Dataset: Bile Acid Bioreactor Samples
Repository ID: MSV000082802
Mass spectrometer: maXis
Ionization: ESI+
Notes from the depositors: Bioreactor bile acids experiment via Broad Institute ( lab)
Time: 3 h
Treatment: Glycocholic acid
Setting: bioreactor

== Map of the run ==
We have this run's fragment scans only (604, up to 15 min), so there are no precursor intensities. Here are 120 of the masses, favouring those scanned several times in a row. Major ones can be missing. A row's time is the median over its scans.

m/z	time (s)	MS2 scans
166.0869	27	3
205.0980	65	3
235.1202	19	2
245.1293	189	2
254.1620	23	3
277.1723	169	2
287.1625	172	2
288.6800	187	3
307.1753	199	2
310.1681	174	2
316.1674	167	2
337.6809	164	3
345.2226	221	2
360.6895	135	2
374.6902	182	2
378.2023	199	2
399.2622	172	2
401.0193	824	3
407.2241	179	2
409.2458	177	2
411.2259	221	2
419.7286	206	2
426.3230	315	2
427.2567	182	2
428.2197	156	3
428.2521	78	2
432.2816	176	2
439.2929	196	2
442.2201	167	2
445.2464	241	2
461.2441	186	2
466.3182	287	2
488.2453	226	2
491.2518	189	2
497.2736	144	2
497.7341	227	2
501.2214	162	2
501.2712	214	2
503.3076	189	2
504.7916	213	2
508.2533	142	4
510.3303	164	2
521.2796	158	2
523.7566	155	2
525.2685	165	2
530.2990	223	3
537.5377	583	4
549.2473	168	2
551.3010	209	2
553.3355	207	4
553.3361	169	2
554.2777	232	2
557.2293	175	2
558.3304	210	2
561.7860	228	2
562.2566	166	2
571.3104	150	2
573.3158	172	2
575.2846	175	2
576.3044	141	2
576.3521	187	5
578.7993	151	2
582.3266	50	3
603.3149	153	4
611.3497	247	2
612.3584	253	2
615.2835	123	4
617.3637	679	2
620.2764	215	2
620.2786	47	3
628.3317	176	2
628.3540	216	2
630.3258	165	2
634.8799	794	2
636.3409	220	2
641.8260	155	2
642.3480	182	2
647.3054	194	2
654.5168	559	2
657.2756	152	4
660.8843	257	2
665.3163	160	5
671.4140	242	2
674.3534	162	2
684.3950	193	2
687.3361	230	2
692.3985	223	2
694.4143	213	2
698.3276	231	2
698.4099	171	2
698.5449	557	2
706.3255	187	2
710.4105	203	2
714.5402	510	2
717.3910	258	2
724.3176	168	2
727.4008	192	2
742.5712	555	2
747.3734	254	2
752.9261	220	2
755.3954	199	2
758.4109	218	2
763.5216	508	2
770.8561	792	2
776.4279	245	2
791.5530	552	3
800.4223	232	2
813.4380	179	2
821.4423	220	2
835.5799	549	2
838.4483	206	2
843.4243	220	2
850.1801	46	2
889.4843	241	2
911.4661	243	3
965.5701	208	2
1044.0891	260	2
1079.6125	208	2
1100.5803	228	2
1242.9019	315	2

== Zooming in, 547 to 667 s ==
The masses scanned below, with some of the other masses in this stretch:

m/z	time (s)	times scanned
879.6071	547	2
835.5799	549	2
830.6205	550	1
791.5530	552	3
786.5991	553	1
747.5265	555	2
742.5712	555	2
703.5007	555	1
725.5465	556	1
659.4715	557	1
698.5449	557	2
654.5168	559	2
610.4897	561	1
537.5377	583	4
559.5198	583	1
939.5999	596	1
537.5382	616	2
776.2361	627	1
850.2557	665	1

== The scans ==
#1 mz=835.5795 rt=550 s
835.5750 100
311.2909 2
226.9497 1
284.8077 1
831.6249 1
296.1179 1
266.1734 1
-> The ion is C42H84NaO14+. This ion alone may not settle the call.

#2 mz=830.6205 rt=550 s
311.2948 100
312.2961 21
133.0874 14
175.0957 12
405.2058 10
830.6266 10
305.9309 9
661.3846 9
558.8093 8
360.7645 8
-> Tentatively CCCCCCCCCCCCCCCCCC(=O)OCCOCCOCCOCCOCCOCCOCCOCCOCCOCCOCCOCCO or a related isomer (C42H84O14, [M+NH4]+). Estimated probability 0.66. Likely class: Fatty Acyls. This scan alone may not settle the call.
Peaks: m/z 175.0957 C8H15O4+; m/z 311.2948 C20H39O2+; m/z 830.6266 C42H88NO14+ precursor

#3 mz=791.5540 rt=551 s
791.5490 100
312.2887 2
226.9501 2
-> The ion is C40H80NaO13+. This ion alone may not settle the call.

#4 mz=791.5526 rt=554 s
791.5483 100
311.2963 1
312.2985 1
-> The ion is C40H80NaO13+. This ion alone may not settle the call.

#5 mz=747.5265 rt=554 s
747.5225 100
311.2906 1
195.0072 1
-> The ion is C38H76NaO12+. This ion alone may not settle the call.

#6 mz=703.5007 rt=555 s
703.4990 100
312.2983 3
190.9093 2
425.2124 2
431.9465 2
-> Ion formula probably C36H72NaO11+. This scan alone may not settle the call.

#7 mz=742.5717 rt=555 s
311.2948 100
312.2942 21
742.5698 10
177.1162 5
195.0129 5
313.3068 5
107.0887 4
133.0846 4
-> Tentatively CCCCCCCCCCCCCCCCCC(=O)OCCOCCOCCOCCOCCOCCOCCOCCOCCOCCO or a related isomer (C38H76O12, [M+NH4]+). Estimated probability 0.59. Likely class: Fatty Acyls. This scan alone may not settle the call.
Peaks: m/z 195.0129 C5H7O8+; m/z 311.2948 C20H39O2+; m/z 742.5698 C38H80NO12+ precursor

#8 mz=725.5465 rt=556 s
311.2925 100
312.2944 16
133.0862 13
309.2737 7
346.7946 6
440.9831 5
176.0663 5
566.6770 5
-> Elutes with scan 7, and the two masses fit one molecule, C38H76O12, as [M+NH4]+ there and [M+H]+ here. So this ion is probably C38H77O12+.

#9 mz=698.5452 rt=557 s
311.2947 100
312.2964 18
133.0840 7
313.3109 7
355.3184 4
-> Tentatively CCCCCCCCCCCCCCCCCC(=O)OCCOCCOCCOCCOCCOCCOCCOCCOCCO or a related isomer (C36H72O11, [M+NH4]+). Estimated probability 0.67. Likely class: Fatty Acyls.
Peaks: m/z 311.2947 C20H39O2+; m/z 313.3109 C20H41O2+

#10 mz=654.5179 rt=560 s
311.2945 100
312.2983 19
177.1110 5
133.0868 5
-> Likely CCCCCCCCCCCCCCCCCC(=O)OCCOCCOCCOCCOCCOCCOCCOCCO or a close isomer (C34H68O10, [M+NH4]+). Estimated probability 0.72. Likely class: Fatty Acyls.
Peaks: m/z 311.2945 C20H39O2+

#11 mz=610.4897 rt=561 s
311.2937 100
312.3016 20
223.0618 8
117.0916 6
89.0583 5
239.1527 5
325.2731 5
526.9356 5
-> Tentatively CCCCCCCCCCCCCCCCCC(=O)OCCOCCOCCOCCOCCOCCOCCO or a related isomer (C32H64O9, [M+NH4]+). Estimated probability 0.56. Likely class: Fatty Acyls.
Peaks: m/z 117.0916 C6H13O2+; m/z 311.2937 C20H39O2+; m/z 325.2731 C20H37O3+

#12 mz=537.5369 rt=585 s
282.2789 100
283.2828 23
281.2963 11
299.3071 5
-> Tentatively N-[2-(hexadecanoylamino)ethyl]hexadecanamide, CCCCCCCCCCCCCCCC(=O)NCCNC(=O)CCCCCCCCCCCCCCC or a related isomer (C34H68N2O2, [M+H]+). Estimated probability 0.68. Likely class: Fatty Acyls.
Peaks: m/z 281.2963 C18H37N2+; m/z 282.2789 C18H36NO+

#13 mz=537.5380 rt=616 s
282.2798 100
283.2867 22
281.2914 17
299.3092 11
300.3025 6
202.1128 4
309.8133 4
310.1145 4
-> Tentatively N-[2-(hexadecanoylamino)ethyl]hexadecanamide, CCCCCCCCCCCCCCCC(=O)NCCNC(=O)CCCCCCCCCCCCCCC or a related isomer (C34H68N2O2, [M+H]+). Estimated probability 0.59. Likely class: Fatty Acyls. This scan alone may not settle the call.
Peaks: m/z 282.2798 C18H36NO+

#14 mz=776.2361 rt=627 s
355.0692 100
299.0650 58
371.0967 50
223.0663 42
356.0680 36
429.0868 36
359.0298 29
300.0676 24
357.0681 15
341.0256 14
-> Reads as siloxane background ion. Estimated probability 0.95.

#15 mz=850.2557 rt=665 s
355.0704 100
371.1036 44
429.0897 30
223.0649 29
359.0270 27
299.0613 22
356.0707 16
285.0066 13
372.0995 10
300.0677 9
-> Reads as siloxane background ion. Estimated probability 0.95.

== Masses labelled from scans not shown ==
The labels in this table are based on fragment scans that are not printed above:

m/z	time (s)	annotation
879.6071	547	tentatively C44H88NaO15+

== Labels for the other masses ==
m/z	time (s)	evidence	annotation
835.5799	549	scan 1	probably C42H84NaO14+
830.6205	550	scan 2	tentatively CCCCCCCCCCCCCCCCCC(=O)OCCOCCOCCOCCOCCOCCOCCOCCOCCOCCOCCOCCO or an isomer, C42H84O14 [M+NH4]+, usually a lab contaminant
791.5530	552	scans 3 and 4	probably C40H80NaO13+
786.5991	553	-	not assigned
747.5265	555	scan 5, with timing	probably [M+Na]+ of the molecule that gives 742.5712 (C38H76O12), usually a lab contaminant
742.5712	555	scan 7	tentatively CCCCCCCCCCCCCCCCCC(=O)OCCOCCOCCOCCOCCOCCOCCOCCOCCOCCO or an isomer, C38H76O12 [M+NH4]+, usually a lab contaminant
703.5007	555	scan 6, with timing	probably [M+Na]+ of the molecule that gives 698.5449 (C36H72O11), usually a lab contaminant
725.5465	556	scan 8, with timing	probably [M+H]+ of the molecule that gives 742.5712 (C38H76O12), usually a lab contaminant
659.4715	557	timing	probably [M+Na]+ of the molecule that gives 654.5168 (C34H68O10), usually a lab contaminant
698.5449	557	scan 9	tentatively CCCCCCCCCCCCCCCCCC(=O)OCCOCCOCCOCCOCCOCCOCCOCCOCCO or an isomer, C36H72O11 [M+NH4]+, usually a lab contaminant
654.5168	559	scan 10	likely CCCCCCCCCCCCCCCCCC(=O)OCCOCCOCCOCCOCCOCCOCCOCCO or an isomer, C34H68O10 [M+NH4]+, usually a lab contaminant
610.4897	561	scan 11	tentatively CCCCCCCCCCCCCCCCCC(=O)OCCOCCOCCOCCOCCOCCOCCO or an isomer, C32H64O9 [M+NH4]+, usually a lab contaminant
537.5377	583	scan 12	tentatively N-[2-(hexadecanoylamino)ethyl]hexadecanamide or an isomer, C34H68N2O2 [M+H]+, usually a lab contaminant
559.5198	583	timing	probably [M+Na]+ of the molecule that gives 537.5377 (tentatively N-[2-(hexadecanoylamino)ethyl]hexadecanamide or an isomer), usually a lab contaminant
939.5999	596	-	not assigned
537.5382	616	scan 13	tentatively N-[2-(hexadecanoylamino)ethyl]hexadecanamide or an isomer, C34H68N2O2 [M+H]+, usually a lab contaminant
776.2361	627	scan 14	probably a siloxane background ion
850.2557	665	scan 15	probably a siloxane background ion

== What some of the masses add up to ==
- At 555 s, 3 masses probably come from one molecule, tentatively CCCCCCCCCCCCCCCCCC(=O)OCCOCCOCCOCCOCCOCCOCCOCCOCCOCCO or an isomer (C38H76O12), usually a lab contaminant: 742.5712 [M+NH4]+, 725.5465 [M+H]+ and 747.5265 [M+Na]+.
- At 557 s, 2 masses probably come from one molecule, tentatively CCCCCCCCCCCCCCCCCC(=O)OCCOCCOCCOCCOCCOCCOCCOCCOCCO or an isomer (C36H72O11), usually a lab contaminant: 698.5449 [M+NH4]+ and 703.5007 [M+Na]+.
- At 559 s, 2 masses probably come from one molecule, likely CCCCCCCCCCCCCCCCCC(=O)OCCOCCOCCOCCOCCOCCOCCOCCO or an isomer (C34H68O10), usually a lab contaminant: 654.5168 [M+NH4]+ and 659.4715 [M+Na]+.
- At 583 s, 2 masses probably come from one molecule, tentatively N-[2-(hexadecanoylamino)ethyl]hexadecanamide or an isomer (C34H68N2O2), usually a lab contaminant: 537.5377 [M+H]+ and 559.5198 [M+Na]+.